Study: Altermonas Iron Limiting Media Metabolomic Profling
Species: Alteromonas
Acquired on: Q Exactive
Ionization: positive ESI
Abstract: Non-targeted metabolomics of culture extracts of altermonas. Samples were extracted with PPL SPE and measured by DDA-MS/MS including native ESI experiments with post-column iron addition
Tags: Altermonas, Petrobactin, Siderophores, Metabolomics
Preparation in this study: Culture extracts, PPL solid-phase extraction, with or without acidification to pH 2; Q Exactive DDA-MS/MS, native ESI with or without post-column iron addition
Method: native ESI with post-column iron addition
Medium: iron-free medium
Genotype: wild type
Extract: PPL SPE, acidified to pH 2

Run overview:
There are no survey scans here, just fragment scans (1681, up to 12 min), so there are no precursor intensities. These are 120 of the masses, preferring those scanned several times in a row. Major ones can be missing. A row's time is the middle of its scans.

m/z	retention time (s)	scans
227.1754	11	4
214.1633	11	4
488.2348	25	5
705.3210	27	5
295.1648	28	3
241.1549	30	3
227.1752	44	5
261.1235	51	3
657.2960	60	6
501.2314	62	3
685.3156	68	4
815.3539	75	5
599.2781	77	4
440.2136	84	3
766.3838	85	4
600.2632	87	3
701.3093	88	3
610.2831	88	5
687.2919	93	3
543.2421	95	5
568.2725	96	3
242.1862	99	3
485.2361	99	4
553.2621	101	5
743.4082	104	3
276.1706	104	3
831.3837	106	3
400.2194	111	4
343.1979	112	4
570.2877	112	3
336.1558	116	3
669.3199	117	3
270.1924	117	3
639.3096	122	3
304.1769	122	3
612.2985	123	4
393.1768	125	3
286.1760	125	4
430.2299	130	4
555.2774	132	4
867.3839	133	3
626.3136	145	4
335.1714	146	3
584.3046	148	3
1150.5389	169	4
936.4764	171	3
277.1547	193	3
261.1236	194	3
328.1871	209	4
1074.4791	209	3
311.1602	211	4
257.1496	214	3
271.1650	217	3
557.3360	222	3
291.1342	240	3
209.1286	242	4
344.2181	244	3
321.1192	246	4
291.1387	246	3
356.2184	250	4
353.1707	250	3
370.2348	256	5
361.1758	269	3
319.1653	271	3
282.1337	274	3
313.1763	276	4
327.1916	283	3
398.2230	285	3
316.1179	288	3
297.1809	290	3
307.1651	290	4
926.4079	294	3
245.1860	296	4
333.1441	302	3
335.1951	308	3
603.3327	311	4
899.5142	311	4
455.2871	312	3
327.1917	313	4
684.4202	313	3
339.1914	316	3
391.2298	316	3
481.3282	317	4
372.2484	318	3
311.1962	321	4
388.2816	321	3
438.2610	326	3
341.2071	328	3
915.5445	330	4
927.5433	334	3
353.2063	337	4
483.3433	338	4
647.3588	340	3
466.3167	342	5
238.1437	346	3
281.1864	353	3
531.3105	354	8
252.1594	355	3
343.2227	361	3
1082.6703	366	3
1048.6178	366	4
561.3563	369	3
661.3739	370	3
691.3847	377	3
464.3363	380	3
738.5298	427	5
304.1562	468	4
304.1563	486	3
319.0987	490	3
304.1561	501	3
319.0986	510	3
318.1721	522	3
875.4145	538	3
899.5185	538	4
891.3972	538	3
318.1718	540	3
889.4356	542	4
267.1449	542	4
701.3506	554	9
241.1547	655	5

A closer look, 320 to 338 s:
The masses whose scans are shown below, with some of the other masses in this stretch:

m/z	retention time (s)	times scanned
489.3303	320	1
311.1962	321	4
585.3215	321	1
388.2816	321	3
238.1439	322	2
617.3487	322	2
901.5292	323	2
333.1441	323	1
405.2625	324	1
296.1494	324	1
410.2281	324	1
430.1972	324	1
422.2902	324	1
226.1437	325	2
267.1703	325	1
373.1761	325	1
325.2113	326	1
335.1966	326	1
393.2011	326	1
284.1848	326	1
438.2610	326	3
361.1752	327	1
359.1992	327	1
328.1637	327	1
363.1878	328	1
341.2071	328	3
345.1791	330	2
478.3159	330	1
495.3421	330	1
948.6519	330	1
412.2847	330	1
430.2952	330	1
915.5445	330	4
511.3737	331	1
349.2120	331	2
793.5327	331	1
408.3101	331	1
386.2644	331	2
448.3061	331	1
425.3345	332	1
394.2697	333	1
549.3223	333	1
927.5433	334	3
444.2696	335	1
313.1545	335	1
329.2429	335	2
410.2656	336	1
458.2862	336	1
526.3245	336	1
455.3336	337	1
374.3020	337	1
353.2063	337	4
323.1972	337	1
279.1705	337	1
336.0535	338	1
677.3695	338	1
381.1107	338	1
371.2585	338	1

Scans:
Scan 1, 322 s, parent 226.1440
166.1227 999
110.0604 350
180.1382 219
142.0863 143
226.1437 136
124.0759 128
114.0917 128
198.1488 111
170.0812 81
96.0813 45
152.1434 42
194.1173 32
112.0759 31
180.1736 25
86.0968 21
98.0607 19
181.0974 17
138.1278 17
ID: C12H20NO3+; most likely C12H19NO3 as [M+H]+. No structure assigned.
Peaks:
m/z 96.0813 C6H10N+
m/z 110.0604 C6H8NO+
m/z 114.0917 C6H12NO+
m/z 124.0759 C7H10NO+
m/z 142.0863 C7H12NO2+
m/z 152.1434 C10H18N+
m/z 166.1227 C10H16NO+
m/z 170.0812 C8H12NO3+
m/z 180.1382 C11H18NO+
m/z 198.1488 C11H20NO2+
m/z 226.1437 precursor
Chance of each structure for C12H19NO3 [M+H]+:
C#CCCCC(=O)NC(CC(C)C)C(=O)O (in silico) 0.18
C#CCCCC(=O)NC(C(=O)O)C(C)CC (in silico) 0.04
something else 0.78

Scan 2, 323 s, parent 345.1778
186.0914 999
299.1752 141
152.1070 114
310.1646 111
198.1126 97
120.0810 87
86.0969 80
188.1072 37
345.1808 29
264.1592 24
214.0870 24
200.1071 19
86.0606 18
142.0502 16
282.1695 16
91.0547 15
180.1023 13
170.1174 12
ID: Best ion formula, uncertain: C17H26N2NaO4+. This ion alone may not settle the call.
Peaks:
m/z 86.0969 C5H12N+
m/z 120.0810 C8H10N+
m/z 152.1070 C9H14NO+
m/z 186.0914 C12H12NO+
m/z 198.1126 C10H16NO3+
m/z 345.1808 precursor

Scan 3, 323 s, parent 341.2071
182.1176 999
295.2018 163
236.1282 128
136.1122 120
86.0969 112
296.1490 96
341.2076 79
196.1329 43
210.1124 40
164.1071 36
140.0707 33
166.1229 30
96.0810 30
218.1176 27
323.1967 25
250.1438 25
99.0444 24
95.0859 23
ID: Best ion formula, uncertain: C17H29N2O5+. Likely class: Carboxylic acids and derivatives.
Peaks:
m/z 86.0969 C5H12N+
m/z 136.1122 C9H14N+
m/z 182.1176 C10H16NO2+
m/z 196.1329 C11H18NO2+
m/z 236.1282 C13H18NO3+
m/z 295.2018 C16H27N2O3+
m/z 296.1490 C15H22NO5+
m/z 341.2076 precursor

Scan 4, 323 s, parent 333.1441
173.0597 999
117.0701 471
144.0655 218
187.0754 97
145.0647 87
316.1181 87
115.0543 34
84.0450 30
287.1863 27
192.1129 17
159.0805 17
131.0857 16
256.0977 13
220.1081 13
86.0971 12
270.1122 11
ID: Best ion formula, uncertain: C17H21N2O5+. This spectrum alone may not be enough to confirm it.
Peaks:
m/z 117.0701 C9H9+
m/z 144.0655 C6H10NO3+
m/z 145.0647 C10H9O+
m/z 173.0597 C11H9O2+
m/z 187.0754 C12H11O2+
m/z 316.1181 C17H18NO5+

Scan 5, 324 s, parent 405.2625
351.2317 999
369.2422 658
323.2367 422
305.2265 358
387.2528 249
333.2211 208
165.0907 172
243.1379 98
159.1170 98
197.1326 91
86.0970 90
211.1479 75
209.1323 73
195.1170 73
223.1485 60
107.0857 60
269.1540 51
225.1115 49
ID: [M+H]+ of 3a-7,12-diketo-cholanic-acid (C24H36O5); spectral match. CC(CCC(=O)O)C1CCC2C3C(=O)CC4CC(O)CCC4(C)C3CC(=O)C12C.
Peaks:
m/z 107.0857 C8H11+
m/z 159.1170 C12H15+
m/z 195.1170 C15H15+
m/z 197.1326 C15H17+
m/z 209.1323 C16H17+
m/z 211.1479 C16H19+
m/z 243.1379 C16H19O2+
m/z 305.2265 C23H29+
m/z 323.2367 C23H31O+
m/z 333.2211 C24H29O+
m/z 351.2317 C24H31O2+
m/z 369.2422 C24H33O3+
m/z 387.2528 C24H35O4+

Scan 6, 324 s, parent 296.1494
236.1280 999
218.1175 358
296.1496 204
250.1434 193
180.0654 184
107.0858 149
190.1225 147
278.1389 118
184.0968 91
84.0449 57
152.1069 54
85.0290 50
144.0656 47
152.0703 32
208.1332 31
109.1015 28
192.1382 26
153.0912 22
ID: The ion is C15H22NO5+.
Peaks:
m/z 84.0449 C4H6NO+
m/z 85.0290 C4H5O2+
m/z 107.0858 C8H11+
m/z 144.0656 C6H10NO3+
m/z 152.1069 C9H14NO+
m/z 180.0654 C9H10NO3+
m/z 184.0968 C9H14NO3+
m/z 190.1225 C12H16NO+
m/z 218.1175 C13H16NO2+
m/z 236.1280 C13H18NO3+
m/z 250.1434 C14H20NO3+
m/z 278.1389 C15H20NO4+
m/z 296.1496 precursor

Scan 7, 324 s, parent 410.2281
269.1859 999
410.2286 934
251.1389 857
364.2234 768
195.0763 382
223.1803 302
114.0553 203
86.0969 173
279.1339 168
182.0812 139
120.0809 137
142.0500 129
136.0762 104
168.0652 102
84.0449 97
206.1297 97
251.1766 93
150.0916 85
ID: Best ion formula, uncertain: C20H32N3O6+. This ion alone may not settle the call.
Peaks:
m/z 84.0449 C4H6NO+
m/z 86.0969 C5H12N+
m/z 114.0553 C5H8NO2+
m/z 120.0809 C8H10N+
m/z 136.0762 C8H10NO+
m/z 142.0500 C6H8NO3+
m/z 150.0916 C9H12NO+
m/z 168.0652 C8H10NO3+
m/z 182.0812 C9H12NO3+
m/z 195.0763 C9H11N2O3+
m/z 206.1297 C11H16N3O+
m/z 223.1803 C13H23N2O+
m/z 251.1389 C13H19N2O3+
m/z 251.1766 C14H23N2O2+
m/z 269.1859 C14H25N2O3+
m/z 279.1339 C14H19N2O4+
m/z 364.2234 C19H30N3O4+
m/z 410.2286 precursor

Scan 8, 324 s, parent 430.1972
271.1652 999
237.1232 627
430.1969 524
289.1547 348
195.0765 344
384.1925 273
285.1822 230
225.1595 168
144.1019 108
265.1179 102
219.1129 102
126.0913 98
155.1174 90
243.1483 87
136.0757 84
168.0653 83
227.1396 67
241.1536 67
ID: C22H28N3O6+; most likely C22H27N3O6 as [M+H]+. No structure assigned.
Peaks:
m/z 126.0913 C7H12NO+
m/z 136.0757 C8H10NO+
m/z 144.1019 C7H14NO2+
m/z 155.1174 C8H15N2O+
m/z 168.0653 C8H10NO3+
m/z 195.0765 C9H11N2O3+
m/z 219.1129 C12H15N2O2+
m/z 225.1595 C12H21N2O2+
m/z 227.1396 C11H19N2O3+
m/z 237.1232 C12H17N2O3+
m/z 241.1536 C12H21N2O3+
m/z 243.1483 C15H19N2O+
m/z 265.1179 C13H17N2O4+
m/z 271.1652 C13H23N2O4+
m/z 289.1547 C16H21N2O3+
m/z 384.1925 C21H26N3O4+
m/z 430.1969 precursor

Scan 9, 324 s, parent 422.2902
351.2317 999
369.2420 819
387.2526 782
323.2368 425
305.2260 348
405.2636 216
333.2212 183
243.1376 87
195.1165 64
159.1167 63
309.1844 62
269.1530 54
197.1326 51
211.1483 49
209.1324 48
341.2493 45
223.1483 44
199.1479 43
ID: Comes out with scan 5, and the two masses fit one molecule, C24H36O5, as [M+H]+ there and [M+NH4]+ here. Tentatively 3a-7,12-diketo-cholanic-acid, CC(CCC(=O)O)C1CCC2C3C(=O)CC4CC(O)CCC4(C)C3CC(=O)C12C or a related isomer (C24H36O5, [M+NH4]+).
Peaks:
m/z 159.1167 C12H15+
m/z 195.1165 C15H15+
m/z 197.1326 C15H17+
m/z 199.1479 C15H19+
m/z 209.1324 C16H17+
m/z 211.1483 C16H19+
m/z 223.1483 C17H19+
m/z 305.2260 C23H29+
m/z 309.1844 C21H25O2+
m/z 323.2368 C23H31O+
m/z 333.2212 C24H29O+
m/z 341.2493 C23H33O2+
m/z 351.2317 C24H31O2+
m/z 369.2420 C24H33O3+
m/z 387.2526 C24H35O4+
m/z 405.2636 C24H37O5+
Chance of each structure for C24H36O5 [M+NH4]+:
3a-7,12-diketo-cholanic-acid, CC(CCC(=O)O)C1CCC2C3C(=O)CC4CC(O)CCC4(C)C3CC(=O)C12C 0.46
something else 0.54

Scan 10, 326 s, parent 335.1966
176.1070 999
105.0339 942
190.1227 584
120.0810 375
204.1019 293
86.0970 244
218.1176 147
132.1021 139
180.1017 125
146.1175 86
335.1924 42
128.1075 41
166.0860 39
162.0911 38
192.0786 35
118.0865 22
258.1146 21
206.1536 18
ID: C18H27N2O4+; most likely C18H26N2O4 as [M+H]+. No structure assigned.
Peaks:
m/z 86.0970 C5H12N+
m/z 105.0339 C7H5O+
m/z 120.0810 C8H10N+
m/z 128.1075 C7H14NO+
m/z 132.1021 C6H14NO2+
m/z 146.1175 C7H16NO2+
m/z 176.1070 C11H14NO+
m/z 180.1017 C10H14NO2+
m/z 190.1227 C12H16NO+
m/z 204.1019 C12H14NO2+
m/z 218.1176 C13H16NO2+

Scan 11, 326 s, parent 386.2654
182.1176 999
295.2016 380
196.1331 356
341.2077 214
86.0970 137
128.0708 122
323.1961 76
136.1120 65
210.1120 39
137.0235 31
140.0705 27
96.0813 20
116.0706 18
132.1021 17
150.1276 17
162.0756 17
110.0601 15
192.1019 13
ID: The ion is C19H36N3O5+.
Peaks:
m/z 86.0970 C5H12N+
m/z 128.0708 C6H10NO2+
m/z 136.1120 C9H14N+
m/z 182.1176 C10H16NO2+
m/z 196.1331 C11H18NO2+
m/z 295.2016 C16H27N2O3+
m/z 323.1961 C17H27N2O4+
m/z 341.2077 C17H29N2O5+
Chance of each structure for C19H32N2O5 [M+NH4]+:
Perindopril, CCCC(NC(C)C(=O)N1C(C(=O)O)CC2CCCCC21)C(=O)OCC 0.17
something else 0.83

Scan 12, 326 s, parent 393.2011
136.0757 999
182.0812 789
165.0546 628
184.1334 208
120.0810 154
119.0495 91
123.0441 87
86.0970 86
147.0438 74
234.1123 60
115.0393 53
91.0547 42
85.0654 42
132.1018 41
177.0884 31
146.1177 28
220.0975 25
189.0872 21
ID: C20H29N2O6+; most likely C20H28N2O6 as [M+H]+. No structure assigned.
Peaks:
m/z 85.0654 C5H9O+
m/z 86.0970 C5H12N+
m/z 91.0547 C7H7+
m/z 115.0393 C5H7O3+
m/z 119.0495 C8H7O+
m/z 120.0810 C8H10N+
m/z 123.0441 C7H7O2+
m/z 132.1018 C6H14NO2+
m/z 136.0757 C8H10NO+
m/z 147.0438 C9H7O2+
m/z 165.0546 C9H9O3+
m/z 182.0812 C9H12NO3+
m/z 184.1334 C10H18NO2+
m/z 234.1123 C13H16NO3+

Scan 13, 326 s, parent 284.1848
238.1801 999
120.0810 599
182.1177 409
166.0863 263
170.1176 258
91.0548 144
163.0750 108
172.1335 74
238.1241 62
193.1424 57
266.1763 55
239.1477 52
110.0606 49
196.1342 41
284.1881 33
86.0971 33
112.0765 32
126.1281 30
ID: The ion is C15H26NO4+. Likely class: Carboxylic acids and derivatives.
Peaks:
m/z 91.0548 C7H7+
m/z 110.0606 C6H8NO+
m/z 120.0810 C8H10N+
m/z 166.0863 C9H12NO2+
m/z 170.1176 C9H16NO2+
m/z 172.1335 C9H18NO2+
m/z 182.1177 C10H16NO2+
m/z 193.1424 C9H21O4+
m/z 196.1342 C11H18NO2+
m/z 238.1801 C14H24NO2+
m/z 266.1763 C15H24NO3+
m/z 284.1881 precursor

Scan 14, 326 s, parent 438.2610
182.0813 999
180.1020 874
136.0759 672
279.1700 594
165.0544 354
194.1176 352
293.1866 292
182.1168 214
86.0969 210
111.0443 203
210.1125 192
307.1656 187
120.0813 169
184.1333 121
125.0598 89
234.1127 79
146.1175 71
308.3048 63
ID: Best ion formula, uncertain: C22H36N3O6+. A better scan would help confirm this.
Peaks:
m/z 86.0969 C5H12N+
m/z 111.0443 C6H7O2+
m/z 120.0813 C8H10N+
m/z 125.0598 C7H9O2+
m/z 136.0759 C8H10NO+
m/z 146.1175 C7H16NO2+
m/z 165.0544 C9H9O3+
m/z 180.1020 C10H14NO2+
m/z 182.0813 C9H12NO3+
m/z 182.1168 C10H16NO2+
m/z 184.1333 C10H18NO2+
m/z 194.1176 C11H16NO2+
m/z 210.1125 C11H16NO3+
m/z 234.1127 C13H16NO3+
m/z 279.1700 C15H23N2O3+
m/z 293.1866 C16H25N2O3+
m/z 307.1656 C16H23N2O4+

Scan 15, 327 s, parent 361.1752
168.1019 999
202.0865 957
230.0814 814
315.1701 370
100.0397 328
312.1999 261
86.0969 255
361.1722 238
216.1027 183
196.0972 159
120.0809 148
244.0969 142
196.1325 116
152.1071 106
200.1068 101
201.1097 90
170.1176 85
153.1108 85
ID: C19H25N2O5+; most likely C19H24N2O5 as [M+H]+. No structure assigned.
Peaks:
m/z 86.0969 C5H12N+
m/z 100.0397 C4H6NO2+
m/z 120.0809 C8H10N+
m/z 152.1071 C9H14NO+
m/z 168.1019 C9H14NO2+
m/z 170.1176 C9H16NO2+
m/z 196.0972 C10H14NO3+
m/z 196.1325 C11H18NO2+
m/z 200.1068 C13H14NO+
m/z 202.0865 C12H12NO2+
m/z 216.1027 C13H14NO2+
m/z 230.0814 C13H12NO3+
m/z 244.0969 C14H14NO3+
m/z 315.1701 C18H23N2O3+
m/z 361.1722 precursor

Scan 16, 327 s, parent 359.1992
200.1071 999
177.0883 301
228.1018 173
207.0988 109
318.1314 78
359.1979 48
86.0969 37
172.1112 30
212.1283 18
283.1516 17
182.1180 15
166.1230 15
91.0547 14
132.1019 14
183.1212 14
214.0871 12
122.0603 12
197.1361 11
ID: Best ion formula, uncertain: C20H27N2O4+.
Peaks:
m/z 200.1071 C13H14NO+
m/z 228.1018 C14H14NO2+
m/z 359.1979 precursor

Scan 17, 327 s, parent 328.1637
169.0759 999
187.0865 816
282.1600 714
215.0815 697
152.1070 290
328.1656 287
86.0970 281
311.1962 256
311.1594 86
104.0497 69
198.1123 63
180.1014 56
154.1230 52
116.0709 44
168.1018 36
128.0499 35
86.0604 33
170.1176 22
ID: C18H22N3O3+; most likely C18H21N3O3 as [M+H]+. No structure assigned.
Peaks:
m/z 86.0970 C5H12N+
m/z 104.0497 C7H6N+
m/z 116.0709 C5H10NO2+
m/z 152.1070 C9H14NO+
m/z 154.1230 C9H16NO+
m/z 169.0759 C11H9N2+
m/z 180.1014 C10H14NO2+
m/z 187.0865 C11H11N2O+
m/z 198.1123 C10H16NO3+
m/z 215.0815 C12H11N2O2+
m/z 282.1600 C17H20N3O+
m/z 328.1656 precursor

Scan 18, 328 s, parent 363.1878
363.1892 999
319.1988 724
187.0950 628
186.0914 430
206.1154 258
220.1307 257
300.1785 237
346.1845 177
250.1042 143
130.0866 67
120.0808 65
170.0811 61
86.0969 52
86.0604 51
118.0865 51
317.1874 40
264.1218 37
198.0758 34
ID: C17H28N2NaO5+; most likely C17H28N2O5 as [M+Na]+. No structure assigned.
Peaks:
m/z 86.0604 C4H8NO+
m/z 86.0969 C5H12N+
m/z 118.0865 C5H12NO2+
m/z 120.0808 C8H10N+
m/z 130.0866 C6H12NO2+
m/z 170.0811 C8H12NO3+
m/z 186.0914 C12H12NO+
m/z 187.0950 C7H16NaO4+
m/z 198.0758 C9H12NO4+
m/z 206.1154 C10H17NNaO2+
m/z 220.1307 C11H19NNaO2+
m/z 250.1042 C11H17NNaO4+
m/z 319.1988 C16H28N2NaO3+
m/z 346.1845 C17H27N2NaO4+•
m/z 363.1892 precursor
Chance of each structure for C17H28N2O5 [M+Na]+:
Perindoprilat, CCCC(NC(C)C(=O)N1C(C(=O)O)CC2CCCCC21)C(=O)O 0.45
something else 0.55

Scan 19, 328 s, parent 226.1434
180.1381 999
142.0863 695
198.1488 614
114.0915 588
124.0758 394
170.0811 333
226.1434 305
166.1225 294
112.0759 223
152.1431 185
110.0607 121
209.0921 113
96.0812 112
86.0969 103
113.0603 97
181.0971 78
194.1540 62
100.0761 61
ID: C12H20NO3+; most likely C12H19NO3 as [M+H]+. No structure assigned.
Peaks:
m/z 86.0969 C5H12N+
m/z 96.0812 C6H10N+
m/z 100.0761 C5H10NO+
m/z 110.0607 C6H8NO+
m/z 112.0759 C6H10NO+
m/z 113.0603 C6H9O2+
m/z 114.0915 C6H12NO+
m/z 124.0758 C7H10NO+
m/z 142.0863 C7H12NO2+
m/z 152.1431 C10H18N+
m/z 166.1225 C10H16NO+
m/z 170.0811 C8H12NO3+
m/z 180.1381 C11H18NO+
m/z 198.1488 C11H20NO2+
m/z 226.1434 precursor

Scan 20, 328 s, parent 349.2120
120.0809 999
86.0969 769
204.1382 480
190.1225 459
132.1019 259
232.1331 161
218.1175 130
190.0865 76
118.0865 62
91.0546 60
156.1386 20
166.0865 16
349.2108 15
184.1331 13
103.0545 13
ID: C19H29N2O4+; most likely C19H28N2O4 as [M+H]+. No structure assigned. Likely class: Carboxylic acids and derivatives.
Peaks:
m/z 86.0969 C5H12N+
m/z 91.0546 C7H7+
m/z 118.0865 C5H12NO2+
m/z 120.0809 C8H10N+
m/z 132.1019 C6H14NO2+
m/z 190.0865 C11H12NO2+
m/z 190.1225 C12H16NO+
m/z 204.1382 C13H18NO+
m/z 218.1175 C13H16NO2+
m/z 232.1331 C14H18NO2+
m/z 349.2108 precursor

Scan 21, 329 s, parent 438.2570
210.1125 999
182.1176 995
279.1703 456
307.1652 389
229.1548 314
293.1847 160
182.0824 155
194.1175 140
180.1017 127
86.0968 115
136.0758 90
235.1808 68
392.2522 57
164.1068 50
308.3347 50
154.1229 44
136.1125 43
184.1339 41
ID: Best ion formula, uncertain: C22H36N3O6+. A better scan would help confirm this.
Peaks:
m/z 86.0968 C5H12N+
m/z 136.0758 C8H10NO+
m/z 136.1125 C9H14N+
m/z 154.1229 C9H16NO+
m/z 164.1068 C10H14NO+
m/z 180.1017 C10H14NO2+
m/z 182.1176 C10H16NO2+
m/z 184.1339 C10H18NO2+
m/z 194.1175 C11H16NO2+
m/z 210.1125 C11H16NO3+
m/z 229.1548 C11H21N2O3+
m/z 235.1808 C14H23N2O+
m/z 279.1703 C15H23N2O3+
m/z 293.1847 C16H25N2O3+
m/z 307.1652 C16H23N2O4+

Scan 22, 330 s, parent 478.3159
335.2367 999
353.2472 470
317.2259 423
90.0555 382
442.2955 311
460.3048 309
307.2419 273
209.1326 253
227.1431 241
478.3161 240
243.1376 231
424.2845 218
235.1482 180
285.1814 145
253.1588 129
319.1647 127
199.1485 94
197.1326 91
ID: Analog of Ala-CA (CC(NC(=O)CCC(C)C1CCC2C3C(O)CC4CC(O)CCC4(C)C3CC(O)C12C)C(=O)O); mass difference -2.0157, -H2. So [M+H]+ of C27H43NO6. The formula is firmer than the structure.
Peaks:
m/z 90.0555 C3H8NO2+
m/z 197.1326 C15H17+
m/z 199.1485 C15H19+
m/z 209.1326 C16H17+
m/z 227.1431 C16H19O+
m/z 235.1482 C18H19+
m/z 253.1588 C18H21O+
m/z 317.2259 C24H29+
m/z 335.2367 C24H31O+
m/z 424.2845 C27H38NO3+
m/z 442.2955 C27H40NO4+
m/z 460.3048 C27H42NO5+
m/z 478.3161 precursor

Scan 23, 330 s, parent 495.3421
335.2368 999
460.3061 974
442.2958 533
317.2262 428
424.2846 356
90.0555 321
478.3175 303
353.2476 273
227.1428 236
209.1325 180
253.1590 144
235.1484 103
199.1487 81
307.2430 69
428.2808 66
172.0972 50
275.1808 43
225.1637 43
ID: Appears at about the same time as scan 22, and the two masses fit one molecule, C27H43NO6, as [M+H]+ there and [M+NH4]+ here. That would make the ion C27H47N2O6+.
Peaks:
m/z 90.0555 C3H8NO2+
m/z 172.0972 C8H14NO3+
m/z 199.1487 C15H19+
m/z 209.1325 C16H17+
m/z 225.1637 C17H21+
m/z 227.1428 C16H19O+
m/z 235.1484 C18H19+
m/z 253.1590 C18H21O+
m/z 317.2262 C24H29+
m/z 335.2368 C24H31O+
m/z 353.2476 C24H33O2+
m/z 424.2846 C27H38NO3+
m/z 428.2808 C26H38NO4+
m/z 442.2958 C27H40NO4+
m/z 460.3061 C27H42NO5+
m/z 478.3175 C27H44NO6+

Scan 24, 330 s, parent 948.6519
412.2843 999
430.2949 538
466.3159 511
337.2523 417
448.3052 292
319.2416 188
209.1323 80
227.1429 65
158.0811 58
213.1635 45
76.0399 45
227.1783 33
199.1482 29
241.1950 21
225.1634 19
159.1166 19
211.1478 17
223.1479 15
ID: Tentatively glycocholic acid, CC(CCC(=O)NCC(=O)O)C1CCC2C3C(O)CC4CC(O)CCC4(C)C3CC(O)C12C (C26H43NO6, [2M+NH4]+). This ion alone may not settle the call.
Peaks:
m/z 76.0399 C2H6NO2+
m/z 158.0811 C7H12NO3+
m/z 209.1323 C16H17+
m/z 213.1635 C16H21+
m/z 227.1429 C16H19O+
m/z 319.2416 C24H31+
m/z 337.2523 C24H33O+
m/z 412.2843 C26H38NO3+
m/z 430.2949 C26H40NO4+
m/z 448.3052 C26H42NO5+
m/z 466.3159 C26H44NO6+

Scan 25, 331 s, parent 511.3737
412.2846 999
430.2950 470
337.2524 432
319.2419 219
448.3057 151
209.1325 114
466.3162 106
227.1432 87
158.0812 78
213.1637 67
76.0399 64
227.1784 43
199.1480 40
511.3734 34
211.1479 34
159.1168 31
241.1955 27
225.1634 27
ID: C28H51N2O6+; most likely C28H47NO6 as [M+NH4]+. No structure assigned. Likely class: Steroids and steroid derivatives.
Peaks:
m/z 76.0399 C2H6NO2+
m/z 158.0812 C7H12NO3+
m/z 209.1325 C16H17+
m/z 213.1637 C16H21+
m/z 227.1432 C16H19O+
m/z 227.1784 C17H23+
m/z 412.2846 C26H38NO3+
m/z 430.2950 C26H40NO4+
m/z 448.3057 C26H42NO5+
m/z 466.3162 C26H44NO6+
m/z 511.3734 precursor

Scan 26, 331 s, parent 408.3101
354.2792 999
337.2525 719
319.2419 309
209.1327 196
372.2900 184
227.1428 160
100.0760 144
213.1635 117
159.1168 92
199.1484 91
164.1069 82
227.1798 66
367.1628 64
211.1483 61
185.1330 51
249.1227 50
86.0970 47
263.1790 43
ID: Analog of glycocholic acid (CC(CCC(=O)NCC(=O)O)C1CCC2C3C(O)CC4CC(O)CCC4(C)C3CC(O)C12C); mass difference -58.0055, -C2H2O2. Likely C24H41NO4, observed as [M+H]+. The scaffold is a hypothesis.
Peaks:
m/z 100.0760 C5H10NO+
m/z 159.1168 C12H15+
m/z 185.1330 C14H17+
m/z 199.1484 C15H19+
m/z 209.1327 C16H17+
m/z 211.1483 C16H19+
m/z 213.1635 C16H21+
m/z 319.2419 C24H31+
m/z 337.2525 C24H33O+
m/z 354.2792 C24H36NO+
m/z 372.2900 C24H38NO2+

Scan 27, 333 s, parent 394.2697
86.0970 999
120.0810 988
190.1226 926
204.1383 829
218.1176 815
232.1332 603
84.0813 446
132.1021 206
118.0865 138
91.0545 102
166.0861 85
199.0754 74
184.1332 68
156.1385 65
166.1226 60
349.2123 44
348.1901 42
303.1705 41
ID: Tentative formulas, best first: C21H36N3O4+, score 0.61. If right, neutral C21H35N3O4, [M+H]+. Under C21H36N3O4+: fragment formulas: 349.2123 C19H29N2O4+, 232.1332 C14H18NO2+, 218.1176 C13H16NO2+, 204.1383 C13H18NO+, 199.0754 C13H11O2+, 190.1226 C12H16NO+, 184.1332 C10H18NO2+, 166.1226 C10H16NO+, 166.0861 C9H12NO2+, 156.1385 C9H18NO+, 132.1021 C6H14NO2+, 120.0810 C8H10N+, 118.0865 C5H12NO2+, 91.0545 C7H7+, 86.0970 C5H12N+, 84.0813 C5H10N+.

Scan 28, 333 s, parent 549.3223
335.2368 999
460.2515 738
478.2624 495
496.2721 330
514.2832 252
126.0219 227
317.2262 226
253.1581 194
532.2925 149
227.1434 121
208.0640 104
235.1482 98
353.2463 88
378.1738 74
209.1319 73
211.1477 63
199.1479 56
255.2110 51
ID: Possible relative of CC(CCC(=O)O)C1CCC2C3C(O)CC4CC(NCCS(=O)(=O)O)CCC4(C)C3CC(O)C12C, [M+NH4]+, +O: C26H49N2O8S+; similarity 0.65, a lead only. Tentative formulas, best first: C35H41N4O2+, score 0.45; C26H49N2O8S+, score 0.22. Mass differences fit H2O + NH3 to 514.2832.

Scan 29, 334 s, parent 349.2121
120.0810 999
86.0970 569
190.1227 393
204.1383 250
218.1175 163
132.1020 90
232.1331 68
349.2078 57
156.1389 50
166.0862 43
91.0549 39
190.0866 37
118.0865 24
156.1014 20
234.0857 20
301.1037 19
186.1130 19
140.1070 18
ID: C19H29N2O4+; most likely C19H28N2O4 as [M+H]+. No structure assigned.
Peaks:
m/z 86.0970 C5H12N+
m/z 120.0810 C8H10N+
m/z 132.1020 C6H14NO2+
m/z 156.1389 C9H18NO+
m/z 166.0862 C9H12NO2+
m/z 190.1227 C12H16NO+
m/z 204.1383 C13H18NO+
m/z 218.1175 C13H16NO2+
m/z 232.1331 C14H18NO2+

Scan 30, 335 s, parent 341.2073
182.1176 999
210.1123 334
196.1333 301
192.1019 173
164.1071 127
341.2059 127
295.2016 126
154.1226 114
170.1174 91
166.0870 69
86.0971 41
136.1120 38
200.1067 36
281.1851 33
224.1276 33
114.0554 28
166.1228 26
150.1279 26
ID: Appears at about the same time as scan 18, and together they fit one molecule, C17H28N2O5, as [M+Na]+ there and [M+H]+ here. The ion is then C17H29N2O5+.
Peaks:
m/z 86.0971 C5H12N+
m/z 154.1226 C9H16NO+
m/z 164.1071 C10H14NO+
m/z 166.0870 C9H12NO2+
m/z 170.1174 C9H16NO2+
m/z 182.1176 C10H16NO2+
m/z 192.1019 C11H14NO2+
m/z 196.1333 C11H18NO2+
m/z 210.1123 C11H16NO3+
m/z 295.2016 C16H27N2O3+
m/z 341.2059 precursor

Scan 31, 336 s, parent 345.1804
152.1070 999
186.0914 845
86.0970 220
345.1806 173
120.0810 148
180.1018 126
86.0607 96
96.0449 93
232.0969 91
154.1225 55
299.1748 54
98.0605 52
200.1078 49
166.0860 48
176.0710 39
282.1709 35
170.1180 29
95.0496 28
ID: The ion is C19H25N2O4+.
Peaks:
m/z 86.0607 C4H8NO+
m/z 86.0970 C5H12N+
m/z 96.0449 C5H6NO+
m/z 98.0605 C5H8NO+
m/z 120.0810 C8H10N+
m/z 152.1070 C9H14NO+
m/z 154.1225 C9H16NO+
m/z 166.0860 C9H12NO2+
m/z 180.1018 C10H14NO2+
m/z 186.0914 C12H12NO+
m/z 200.1078 C13H14NO+
m/z 232.0969 C13H14NO3+
m/z 299.1748 C18H23N2O2+
m/z 345.1806 precursor

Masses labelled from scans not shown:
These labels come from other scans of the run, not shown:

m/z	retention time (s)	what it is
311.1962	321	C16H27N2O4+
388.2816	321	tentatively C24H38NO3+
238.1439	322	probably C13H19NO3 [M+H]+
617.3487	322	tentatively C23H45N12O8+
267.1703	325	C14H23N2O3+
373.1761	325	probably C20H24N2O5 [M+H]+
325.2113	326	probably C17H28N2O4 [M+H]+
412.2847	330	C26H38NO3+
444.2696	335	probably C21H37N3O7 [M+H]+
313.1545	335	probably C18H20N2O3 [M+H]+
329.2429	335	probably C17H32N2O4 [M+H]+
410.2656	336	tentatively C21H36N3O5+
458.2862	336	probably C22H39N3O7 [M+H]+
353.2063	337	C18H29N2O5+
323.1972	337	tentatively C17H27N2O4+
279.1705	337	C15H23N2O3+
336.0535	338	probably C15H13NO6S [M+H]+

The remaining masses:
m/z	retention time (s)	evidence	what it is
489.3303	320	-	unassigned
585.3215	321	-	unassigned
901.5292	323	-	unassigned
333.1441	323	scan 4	tentatively C17H21N2O5+
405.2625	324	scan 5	putatively 3a-7,12-diketo-cholanic-acid, C24H36O5 [M+H]+
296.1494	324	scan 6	C15H22NO5+
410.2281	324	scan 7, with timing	probably [M+NH4]+ of the molecule that gives 393.2011 (C20H28N2O6)
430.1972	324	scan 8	probably C22H27N3O6 [M+H]+
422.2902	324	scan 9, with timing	probably [M+NH4]+ of the molecule that gives 405.2625 (putatively 3a-7,12-diketo-cholanic-acid)
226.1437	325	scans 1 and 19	probably C12H19NO3 [M+H]+
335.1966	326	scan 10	probably C18H26N2O4 [M+H]+
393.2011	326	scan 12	probably C20H28N2O6 [M+H]+
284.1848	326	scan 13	C15H26NO4+
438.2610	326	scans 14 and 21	tentatively C22H36N3O6+
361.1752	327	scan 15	probably C19H24N2O5 [M+H]+
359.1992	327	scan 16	tentatively C20H27N2O4+
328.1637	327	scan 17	probably C18H21N3O3 [M+H]+
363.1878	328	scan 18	probably C17H28N2O5 [M+Na]+
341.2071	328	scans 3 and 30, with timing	probably [M+H]+ of the molecule that gives 363.1878 (C17H28N2O5)
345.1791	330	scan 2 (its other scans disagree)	tentatively C17H26N2NaO4+
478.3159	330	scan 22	probably C27H43NO6 [M+H]+
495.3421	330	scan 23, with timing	probably [M+NH4]+ of the molecule that gives 478.3159 (C27H43NO6)
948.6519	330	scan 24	tentatively glycocholic acid, C26H43NO6 [2M+NH4]+
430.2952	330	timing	probably [M+H-2H2O]+ of the molecule that gives 948.6519 (tentatively glycocholic acid)
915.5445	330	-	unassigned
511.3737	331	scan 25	probably C28H47NO6 [M+NH4]+
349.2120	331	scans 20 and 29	probably C19H28N2O4 [M+H]+
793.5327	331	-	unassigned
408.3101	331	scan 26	probably C24H41NO4 [M+H]+
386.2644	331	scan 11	C19H36N3O5+
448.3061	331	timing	probably [M+H-H2O]+ of the molecule that gives 948.6519 (tentatively glycocholic acid)
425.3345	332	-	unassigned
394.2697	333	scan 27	unassigned
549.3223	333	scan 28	unassigned
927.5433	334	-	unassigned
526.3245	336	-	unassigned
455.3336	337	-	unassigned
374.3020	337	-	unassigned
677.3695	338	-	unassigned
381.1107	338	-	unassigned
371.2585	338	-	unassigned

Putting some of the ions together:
- At 324 s, 2 masses probably come from one molecule, putatively 3a-7,12-diketo-cholanic-acid (C24H36O5): 405.2625 [M+H]+ and 422.2902 [M+NH4]+.
- At 326 s, 2 masses probably come from one molecule, C20H28N2O6: 393.2011 [M+H]+ and 410.2281 [M+NH4]+.
- At 328 s, 2 masses probably come from one molecule, C17H28N2O5: 363.1878 [M+Na]+ and 341.2071 [M+H]+.
- At 330 s, 2 masses probably come from one molecule, C27H43NO6: 478.3159 [M+H]+ and 495.3421 [M+NH4]+.
- At 330 s, 3 masses probably come from one molecule, tentatively glycocholic acid (C26H43NO6): 948.6519 [2M+NH4]+, 448.3061 [M+H-H2O]+ and 430.2952 [M+H-2H2O]+.